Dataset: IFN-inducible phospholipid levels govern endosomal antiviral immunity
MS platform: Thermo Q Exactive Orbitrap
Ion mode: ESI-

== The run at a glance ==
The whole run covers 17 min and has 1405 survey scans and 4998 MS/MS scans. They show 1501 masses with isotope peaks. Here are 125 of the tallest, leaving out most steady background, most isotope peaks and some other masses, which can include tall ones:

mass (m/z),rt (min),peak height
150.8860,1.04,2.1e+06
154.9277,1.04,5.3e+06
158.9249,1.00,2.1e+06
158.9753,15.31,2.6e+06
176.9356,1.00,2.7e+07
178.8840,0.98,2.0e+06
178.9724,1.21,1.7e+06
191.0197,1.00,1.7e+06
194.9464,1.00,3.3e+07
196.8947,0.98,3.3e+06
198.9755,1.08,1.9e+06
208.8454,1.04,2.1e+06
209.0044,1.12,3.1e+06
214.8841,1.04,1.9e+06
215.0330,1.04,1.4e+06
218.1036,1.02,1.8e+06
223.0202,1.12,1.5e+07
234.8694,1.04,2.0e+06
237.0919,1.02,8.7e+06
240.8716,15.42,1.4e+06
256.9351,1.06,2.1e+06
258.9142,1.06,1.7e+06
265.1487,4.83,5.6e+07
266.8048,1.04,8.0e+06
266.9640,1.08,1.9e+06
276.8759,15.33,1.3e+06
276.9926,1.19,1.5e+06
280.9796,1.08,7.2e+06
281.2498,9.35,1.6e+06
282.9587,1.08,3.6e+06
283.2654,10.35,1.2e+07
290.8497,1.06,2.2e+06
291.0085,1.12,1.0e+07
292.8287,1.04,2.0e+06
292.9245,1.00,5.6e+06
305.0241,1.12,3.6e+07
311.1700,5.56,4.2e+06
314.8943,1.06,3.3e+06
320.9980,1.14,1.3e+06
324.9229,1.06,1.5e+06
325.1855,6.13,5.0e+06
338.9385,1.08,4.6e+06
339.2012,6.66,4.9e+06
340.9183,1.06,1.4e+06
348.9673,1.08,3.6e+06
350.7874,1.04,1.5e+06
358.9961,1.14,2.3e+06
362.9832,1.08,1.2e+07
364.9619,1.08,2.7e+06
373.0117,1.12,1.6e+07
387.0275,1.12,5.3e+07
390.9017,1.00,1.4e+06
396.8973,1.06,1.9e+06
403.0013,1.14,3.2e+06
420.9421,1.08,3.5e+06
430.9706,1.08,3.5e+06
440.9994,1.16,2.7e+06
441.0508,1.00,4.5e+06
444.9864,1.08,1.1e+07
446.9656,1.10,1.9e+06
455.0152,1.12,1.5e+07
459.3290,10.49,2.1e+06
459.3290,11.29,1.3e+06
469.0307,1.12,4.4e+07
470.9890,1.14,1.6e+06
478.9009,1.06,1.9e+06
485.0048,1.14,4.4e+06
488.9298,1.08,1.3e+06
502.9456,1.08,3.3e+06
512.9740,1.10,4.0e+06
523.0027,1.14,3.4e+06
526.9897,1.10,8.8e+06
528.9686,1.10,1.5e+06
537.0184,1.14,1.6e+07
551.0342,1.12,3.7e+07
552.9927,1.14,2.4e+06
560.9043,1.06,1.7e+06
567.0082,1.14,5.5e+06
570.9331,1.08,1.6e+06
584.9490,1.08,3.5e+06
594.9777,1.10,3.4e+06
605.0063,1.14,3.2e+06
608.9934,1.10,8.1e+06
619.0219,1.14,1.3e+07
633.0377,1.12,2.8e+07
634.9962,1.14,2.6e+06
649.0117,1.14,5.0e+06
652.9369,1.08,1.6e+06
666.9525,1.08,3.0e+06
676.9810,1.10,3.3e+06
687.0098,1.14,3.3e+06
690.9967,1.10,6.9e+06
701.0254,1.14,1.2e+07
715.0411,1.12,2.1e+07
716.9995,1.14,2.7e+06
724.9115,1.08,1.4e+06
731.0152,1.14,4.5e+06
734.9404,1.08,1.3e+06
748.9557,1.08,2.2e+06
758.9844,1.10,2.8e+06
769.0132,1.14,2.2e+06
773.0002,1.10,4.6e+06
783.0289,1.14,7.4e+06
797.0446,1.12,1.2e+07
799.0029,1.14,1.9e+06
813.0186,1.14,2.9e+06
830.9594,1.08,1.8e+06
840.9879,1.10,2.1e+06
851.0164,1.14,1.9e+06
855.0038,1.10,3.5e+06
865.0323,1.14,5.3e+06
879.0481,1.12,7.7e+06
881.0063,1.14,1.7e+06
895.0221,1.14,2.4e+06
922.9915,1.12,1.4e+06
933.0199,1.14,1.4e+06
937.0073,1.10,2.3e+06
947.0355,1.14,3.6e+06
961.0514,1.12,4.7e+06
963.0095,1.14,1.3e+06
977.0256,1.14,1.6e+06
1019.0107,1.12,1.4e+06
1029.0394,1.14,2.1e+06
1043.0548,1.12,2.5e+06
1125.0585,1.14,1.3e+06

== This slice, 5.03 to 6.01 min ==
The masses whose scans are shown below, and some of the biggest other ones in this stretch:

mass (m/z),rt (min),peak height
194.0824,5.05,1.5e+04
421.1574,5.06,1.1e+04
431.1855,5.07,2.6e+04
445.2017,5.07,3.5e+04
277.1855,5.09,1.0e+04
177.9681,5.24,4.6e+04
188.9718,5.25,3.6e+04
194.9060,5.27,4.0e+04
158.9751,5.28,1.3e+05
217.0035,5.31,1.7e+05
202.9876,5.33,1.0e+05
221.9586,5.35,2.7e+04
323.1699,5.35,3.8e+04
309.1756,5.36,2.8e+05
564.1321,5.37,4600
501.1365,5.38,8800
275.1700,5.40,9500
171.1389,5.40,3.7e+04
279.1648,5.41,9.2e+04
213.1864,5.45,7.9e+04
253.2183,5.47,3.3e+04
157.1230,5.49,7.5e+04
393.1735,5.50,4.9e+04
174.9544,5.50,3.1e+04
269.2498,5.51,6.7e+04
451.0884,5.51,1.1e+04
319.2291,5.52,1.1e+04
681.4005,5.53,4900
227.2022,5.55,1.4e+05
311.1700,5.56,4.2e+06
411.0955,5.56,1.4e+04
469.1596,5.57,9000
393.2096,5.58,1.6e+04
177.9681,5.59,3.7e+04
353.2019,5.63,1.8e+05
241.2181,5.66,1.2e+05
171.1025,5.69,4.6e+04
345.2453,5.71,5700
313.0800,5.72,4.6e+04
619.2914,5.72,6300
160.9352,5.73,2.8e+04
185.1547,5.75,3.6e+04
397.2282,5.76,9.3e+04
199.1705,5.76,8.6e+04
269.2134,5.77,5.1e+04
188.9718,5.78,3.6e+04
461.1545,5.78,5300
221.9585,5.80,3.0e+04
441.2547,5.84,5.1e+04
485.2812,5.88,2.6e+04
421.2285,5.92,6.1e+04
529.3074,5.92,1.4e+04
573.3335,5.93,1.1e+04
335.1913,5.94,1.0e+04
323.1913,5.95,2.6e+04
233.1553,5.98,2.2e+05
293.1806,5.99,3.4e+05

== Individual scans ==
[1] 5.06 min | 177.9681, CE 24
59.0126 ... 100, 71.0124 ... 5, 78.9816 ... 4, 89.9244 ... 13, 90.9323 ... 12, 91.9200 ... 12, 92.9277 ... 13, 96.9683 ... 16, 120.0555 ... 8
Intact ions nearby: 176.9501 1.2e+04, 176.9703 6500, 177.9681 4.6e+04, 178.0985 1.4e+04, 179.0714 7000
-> Likely inorganic or metal-containing ion.

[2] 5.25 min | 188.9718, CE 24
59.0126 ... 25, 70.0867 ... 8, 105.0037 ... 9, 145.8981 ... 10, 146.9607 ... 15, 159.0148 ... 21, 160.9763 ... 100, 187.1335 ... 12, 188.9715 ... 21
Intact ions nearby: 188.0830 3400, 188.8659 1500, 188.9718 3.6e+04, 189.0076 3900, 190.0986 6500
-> Neutral losses: CO to 160.9763, C2H2O to 146.9607.

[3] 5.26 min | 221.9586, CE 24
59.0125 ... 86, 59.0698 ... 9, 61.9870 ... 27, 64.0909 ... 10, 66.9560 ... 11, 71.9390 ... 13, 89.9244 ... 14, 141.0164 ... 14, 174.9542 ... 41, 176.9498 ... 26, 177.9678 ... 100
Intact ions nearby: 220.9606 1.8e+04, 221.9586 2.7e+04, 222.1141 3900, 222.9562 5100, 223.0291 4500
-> Likely inorganic or metal-containing ion.

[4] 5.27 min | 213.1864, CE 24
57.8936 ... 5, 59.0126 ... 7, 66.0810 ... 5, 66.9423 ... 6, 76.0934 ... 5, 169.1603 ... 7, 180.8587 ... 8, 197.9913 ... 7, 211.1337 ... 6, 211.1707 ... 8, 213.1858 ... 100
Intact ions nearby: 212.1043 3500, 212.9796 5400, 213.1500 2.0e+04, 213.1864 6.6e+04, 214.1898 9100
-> Composition C13H25O2-; not identified further.

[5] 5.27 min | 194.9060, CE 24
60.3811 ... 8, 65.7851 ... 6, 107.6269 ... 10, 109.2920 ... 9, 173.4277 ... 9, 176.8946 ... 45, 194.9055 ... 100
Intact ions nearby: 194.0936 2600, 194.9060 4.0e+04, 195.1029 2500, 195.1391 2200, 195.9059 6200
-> Likely inorganic or metal-containing ion. This scan alone may not settle the call.

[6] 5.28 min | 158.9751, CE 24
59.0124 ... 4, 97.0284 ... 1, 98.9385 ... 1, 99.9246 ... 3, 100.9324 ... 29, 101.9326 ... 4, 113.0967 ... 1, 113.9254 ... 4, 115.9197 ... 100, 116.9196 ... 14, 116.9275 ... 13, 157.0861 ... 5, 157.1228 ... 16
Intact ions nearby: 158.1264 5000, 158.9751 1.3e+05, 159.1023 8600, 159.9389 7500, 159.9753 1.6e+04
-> Likely inorganic or metal-containing ion.

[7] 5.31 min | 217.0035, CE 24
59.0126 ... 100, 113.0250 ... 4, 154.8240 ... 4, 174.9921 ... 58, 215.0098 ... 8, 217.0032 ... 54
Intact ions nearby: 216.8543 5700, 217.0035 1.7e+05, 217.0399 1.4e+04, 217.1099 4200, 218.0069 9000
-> Candidate ion formulas, none certain: C5H5N4O4S-, score 0.76. Top candidate: [M-H]- of C5H6N4O4S. Neutral losses: C2H2O to 174.9921.

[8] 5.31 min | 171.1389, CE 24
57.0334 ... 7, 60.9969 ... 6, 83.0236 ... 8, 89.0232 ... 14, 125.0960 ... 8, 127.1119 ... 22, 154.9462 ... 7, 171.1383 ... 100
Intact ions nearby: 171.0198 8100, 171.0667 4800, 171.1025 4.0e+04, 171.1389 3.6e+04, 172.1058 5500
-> C10H19O2-; most likely C10H20O2 as [M-H]-. No structure assigned. This scan alone may not settle the call. The spectrum may be mixed.
Annotated peaks:
57.0334: C3H5O-
125.0960: C8H13O- (C2H6O lost)
127.1119: C8H15O- (C2H4O lost)
171.1383: precursor
Chance of each structure for C10H20O2 [M-H]-:
2-ethyl-4,4-dimethylhexanoic acid, CCC(CC(C)(C)CC)C(=O)O: 10%
4-methyl-2-(propan-2-yl)hexanoic acid, CCC(C)CC(C(=O)O)C(C)C: 3%
something else: 87%

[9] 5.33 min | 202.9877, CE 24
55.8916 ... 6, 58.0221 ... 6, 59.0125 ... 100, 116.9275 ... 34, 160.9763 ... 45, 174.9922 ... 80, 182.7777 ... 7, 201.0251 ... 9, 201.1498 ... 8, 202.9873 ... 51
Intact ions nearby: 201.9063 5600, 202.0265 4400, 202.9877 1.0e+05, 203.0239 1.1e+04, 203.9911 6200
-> Candidate ion formulas, none certain: C3H9O6P2-, score 0.67. Top candidate: [M-H]- of C3H10O6P2. If C3H9O6P2-: assigned product ions: 174.9922 C2H9O5P2-, 160.9763 CH7O5P2-, 59.0125 C2H3O2-. Neutral losses: CO to 174.9922, C2H2O to 160.9763.

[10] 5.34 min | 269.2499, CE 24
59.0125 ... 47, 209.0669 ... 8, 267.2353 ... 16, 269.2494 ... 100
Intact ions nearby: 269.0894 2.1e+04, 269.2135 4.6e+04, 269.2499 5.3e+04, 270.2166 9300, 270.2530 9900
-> C17H33O2-; most likely C17H34O2 as [M-H]-. No structure assigned. Class: Fatty Acyls.
Annotated peaks:
59.0125: C2H3O2-
269.2494: precursor
Chance of each structure for C17H34O2 [M-H]-:
17-hydroxyheptadecanal, O=CCCCCCCCCCCCCCCCCO: 14%
heptadec-4-ene-1,2-diol, CCCCCCCCCCCCC=CCC(O)CO: 7%
17-hydroxyheptadecan-2-one, CC(=O)CCCCCCCCCCCCCCCO: 4%
something else: 75%

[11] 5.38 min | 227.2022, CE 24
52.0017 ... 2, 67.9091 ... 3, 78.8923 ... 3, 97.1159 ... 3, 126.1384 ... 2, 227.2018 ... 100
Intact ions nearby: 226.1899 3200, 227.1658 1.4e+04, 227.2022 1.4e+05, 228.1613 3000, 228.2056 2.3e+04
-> Best ion formula, uncertain: C14H27O2-. This scan alone may not settle the call.

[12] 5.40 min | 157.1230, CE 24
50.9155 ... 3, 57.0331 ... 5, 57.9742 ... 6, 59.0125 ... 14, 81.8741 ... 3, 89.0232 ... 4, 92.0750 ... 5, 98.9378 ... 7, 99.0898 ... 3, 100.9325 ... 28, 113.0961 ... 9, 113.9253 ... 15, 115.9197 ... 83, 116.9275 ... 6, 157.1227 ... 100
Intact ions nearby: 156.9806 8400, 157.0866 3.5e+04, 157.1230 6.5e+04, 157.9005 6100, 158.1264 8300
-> Best ion formula, uncertain: C9H17O2-. The spectrum may be mixed.

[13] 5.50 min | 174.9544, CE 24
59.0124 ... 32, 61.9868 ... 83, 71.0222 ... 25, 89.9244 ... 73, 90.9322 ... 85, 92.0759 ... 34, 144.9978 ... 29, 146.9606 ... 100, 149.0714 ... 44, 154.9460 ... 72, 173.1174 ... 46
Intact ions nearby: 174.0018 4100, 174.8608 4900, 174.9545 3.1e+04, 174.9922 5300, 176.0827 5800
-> Likely inorganic or metal-containing ion.

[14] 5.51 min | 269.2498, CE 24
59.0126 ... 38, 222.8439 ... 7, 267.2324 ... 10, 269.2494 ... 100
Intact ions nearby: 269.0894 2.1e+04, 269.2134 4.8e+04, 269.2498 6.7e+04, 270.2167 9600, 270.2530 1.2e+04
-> Best ion formula, uncertain: C17H33O2-. The spectrum may be mixed.
Annotated peaks:
59.0126: C2H3O2-
269.2494: precursor

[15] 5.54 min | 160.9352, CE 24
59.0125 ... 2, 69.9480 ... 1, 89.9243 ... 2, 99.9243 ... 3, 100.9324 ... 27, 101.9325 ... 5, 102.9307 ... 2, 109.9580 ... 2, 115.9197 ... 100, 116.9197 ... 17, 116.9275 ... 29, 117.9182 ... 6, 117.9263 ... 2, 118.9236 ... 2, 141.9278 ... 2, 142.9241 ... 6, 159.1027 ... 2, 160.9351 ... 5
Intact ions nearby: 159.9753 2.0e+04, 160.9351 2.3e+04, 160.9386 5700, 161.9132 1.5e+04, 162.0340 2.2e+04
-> Likely inorganic or metal-containing ion. The spectrum may be mixed.

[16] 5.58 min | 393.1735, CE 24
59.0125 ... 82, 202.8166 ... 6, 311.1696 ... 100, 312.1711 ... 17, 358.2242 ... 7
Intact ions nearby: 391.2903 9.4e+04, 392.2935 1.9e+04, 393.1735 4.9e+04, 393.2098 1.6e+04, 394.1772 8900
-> Candidate ion formulas, none certain: C21H29O5S-, score 0.57; C21H26FO6-, score 0.16. Top candidate: [M-H]- of C21H30O5S. If C21H29O5S-: fragments: 311.1696 C17H27O3S-, 59.0125 C2H3O2-.

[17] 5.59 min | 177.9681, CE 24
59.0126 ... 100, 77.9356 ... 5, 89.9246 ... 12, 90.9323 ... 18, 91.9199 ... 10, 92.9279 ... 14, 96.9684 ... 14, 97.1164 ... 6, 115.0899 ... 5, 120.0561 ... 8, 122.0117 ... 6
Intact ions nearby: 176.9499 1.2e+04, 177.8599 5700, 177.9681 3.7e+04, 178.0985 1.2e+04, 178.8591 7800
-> Likely inorganic or metal-containing ion.

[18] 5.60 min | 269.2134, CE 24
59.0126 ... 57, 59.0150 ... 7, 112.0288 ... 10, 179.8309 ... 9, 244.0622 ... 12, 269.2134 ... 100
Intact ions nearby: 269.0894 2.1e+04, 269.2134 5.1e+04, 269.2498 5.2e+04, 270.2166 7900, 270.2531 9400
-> Best ion formula, uncertain: C16H29O3-. This scan alone may not settle the call. The spectrum may be mixed.
Annotated peaks:
59.0126: C2H3O2-
59.0150: C2H3O2-
269.2134: precursor

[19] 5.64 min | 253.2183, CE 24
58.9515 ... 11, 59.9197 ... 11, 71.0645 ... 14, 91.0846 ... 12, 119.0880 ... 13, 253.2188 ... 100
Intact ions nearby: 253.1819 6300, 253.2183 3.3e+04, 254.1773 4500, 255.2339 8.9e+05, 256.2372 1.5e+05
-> Best ion formula, uncertain: C16H29O2-. This scan alone may not settle the call.

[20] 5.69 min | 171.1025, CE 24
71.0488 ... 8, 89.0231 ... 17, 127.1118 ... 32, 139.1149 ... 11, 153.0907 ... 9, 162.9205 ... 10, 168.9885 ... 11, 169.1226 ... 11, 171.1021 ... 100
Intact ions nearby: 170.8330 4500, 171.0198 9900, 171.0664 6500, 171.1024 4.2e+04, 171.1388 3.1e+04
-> Best ion formula, uncertain: C9H15O3-. The spectrum may be mixed.

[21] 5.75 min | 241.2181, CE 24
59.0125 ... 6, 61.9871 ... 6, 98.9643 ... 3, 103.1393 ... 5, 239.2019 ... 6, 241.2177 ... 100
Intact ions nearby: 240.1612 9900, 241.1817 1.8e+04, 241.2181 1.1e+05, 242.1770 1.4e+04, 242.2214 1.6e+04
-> Best ion formula, uncertain: C15H29O2-.

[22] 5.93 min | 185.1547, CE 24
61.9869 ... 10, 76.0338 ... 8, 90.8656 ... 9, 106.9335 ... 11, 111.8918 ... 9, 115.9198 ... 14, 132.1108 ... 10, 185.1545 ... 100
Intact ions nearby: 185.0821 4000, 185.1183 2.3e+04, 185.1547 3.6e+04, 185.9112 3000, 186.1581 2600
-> Best ion formula, uncertain: C11H21O2-.

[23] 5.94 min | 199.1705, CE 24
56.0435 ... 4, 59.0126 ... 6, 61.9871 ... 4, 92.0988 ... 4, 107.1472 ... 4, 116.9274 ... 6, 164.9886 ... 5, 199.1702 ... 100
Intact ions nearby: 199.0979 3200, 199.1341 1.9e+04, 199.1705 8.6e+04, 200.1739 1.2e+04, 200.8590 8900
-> Best ion formula, uncertain: C12H23O2-.

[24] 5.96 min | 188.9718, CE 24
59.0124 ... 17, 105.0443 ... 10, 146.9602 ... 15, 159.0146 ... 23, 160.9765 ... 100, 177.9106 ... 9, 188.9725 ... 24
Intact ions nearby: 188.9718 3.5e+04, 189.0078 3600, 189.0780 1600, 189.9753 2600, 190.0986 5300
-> Neutral losses: CO to 160.9765, C2H2O to 146.9602.

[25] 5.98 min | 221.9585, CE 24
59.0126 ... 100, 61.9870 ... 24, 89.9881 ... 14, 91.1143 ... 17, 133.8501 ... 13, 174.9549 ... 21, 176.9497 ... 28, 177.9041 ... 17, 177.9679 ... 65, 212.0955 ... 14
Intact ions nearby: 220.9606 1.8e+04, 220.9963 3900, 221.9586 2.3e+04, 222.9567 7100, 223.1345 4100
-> Likely inorganic or metal-containing ion.

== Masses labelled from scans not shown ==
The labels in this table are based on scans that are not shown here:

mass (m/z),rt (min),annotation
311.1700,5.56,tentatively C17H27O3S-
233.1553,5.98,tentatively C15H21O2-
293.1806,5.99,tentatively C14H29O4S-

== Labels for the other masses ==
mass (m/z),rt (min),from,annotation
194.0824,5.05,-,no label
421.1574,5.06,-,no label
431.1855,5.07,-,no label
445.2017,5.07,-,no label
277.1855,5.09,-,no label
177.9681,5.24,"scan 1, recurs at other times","probably an inorganic or metal-containing ion (perhaps background, or a peak's tail)"
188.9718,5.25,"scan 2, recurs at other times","no label (perhaps background, or a peak's tail)"
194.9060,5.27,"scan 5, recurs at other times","probably an inorganic or metal-containing ion (perhaps background, or a peak's tail)"
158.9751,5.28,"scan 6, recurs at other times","probably an inorganic or metal-containing ion (perhaps background, or a peak's tail)"
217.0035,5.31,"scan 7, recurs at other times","no label (perhaps background, or a peak's tail)"
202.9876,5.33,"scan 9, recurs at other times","no label (perhaps background, or a peak's tail)"
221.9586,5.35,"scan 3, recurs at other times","probably an inorganic or metal-containing ion (perhaps background, or a peak's tail)"
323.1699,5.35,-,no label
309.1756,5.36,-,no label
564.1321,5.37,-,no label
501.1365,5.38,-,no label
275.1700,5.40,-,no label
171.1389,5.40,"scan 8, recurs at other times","probably C10H20O2 [M-H]- (the spectrum may be mixed) (perhaps background, or a peak's tail)"
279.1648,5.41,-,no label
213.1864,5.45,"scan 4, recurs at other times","probably C13H25O2- (perhaps background, or a peak's tail)"
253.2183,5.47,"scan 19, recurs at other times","tentatively C16H29O2- (perhaps background, or a peak's tail)"
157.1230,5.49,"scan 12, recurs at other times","tentatively C9H17O2- (the spectrum may be mixed) (perhaps background, or a peak's tail)"
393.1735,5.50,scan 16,no label
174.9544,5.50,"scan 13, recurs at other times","probably an inorganic or metal-containing ion (perhaps background, or a peak's tail)"
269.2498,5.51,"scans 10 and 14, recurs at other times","probably C17H34O2 [M-H]- (perhaps background, or a peak's tail)"
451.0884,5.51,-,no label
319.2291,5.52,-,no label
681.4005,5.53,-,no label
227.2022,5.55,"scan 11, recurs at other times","tentatively C14H27O2- (perhaps background, or a peak's tail)"
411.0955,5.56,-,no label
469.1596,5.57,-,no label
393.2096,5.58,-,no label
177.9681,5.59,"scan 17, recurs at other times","probably an inorganic or metal-containing ion (perhaps background, or a peak's tail)"
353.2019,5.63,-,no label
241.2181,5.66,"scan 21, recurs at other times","tentatively C15H29O2- (perhaps background, or a peak's tail)"
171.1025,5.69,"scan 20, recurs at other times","tentatively C9H15O3- (the spectrum may be mixed) (perhaps background, or a peak's tail)"
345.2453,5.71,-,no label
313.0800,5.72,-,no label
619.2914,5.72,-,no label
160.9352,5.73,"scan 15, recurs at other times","probably an inorganic or metal-containing ion (perhaps background, or a peak's tail)"
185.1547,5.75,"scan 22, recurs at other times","tentatively C11H21O2- (perhaps background, or a peak's tail)"
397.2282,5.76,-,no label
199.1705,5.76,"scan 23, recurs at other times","tentatively C12H23O2- (perhaps background, or a peak's tail)"
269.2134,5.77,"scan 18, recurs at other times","tentatively C16H29O3- (the spectrum may be mixed) (perhaps background, or a peak's tail)"
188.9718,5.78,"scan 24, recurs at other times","no label (perhaps background, or a peak's tail)"
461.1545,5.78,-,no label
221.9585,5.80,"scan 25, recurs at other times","probably an inorganic or metal-containing ion (perhaps background, or a peak's tail)"
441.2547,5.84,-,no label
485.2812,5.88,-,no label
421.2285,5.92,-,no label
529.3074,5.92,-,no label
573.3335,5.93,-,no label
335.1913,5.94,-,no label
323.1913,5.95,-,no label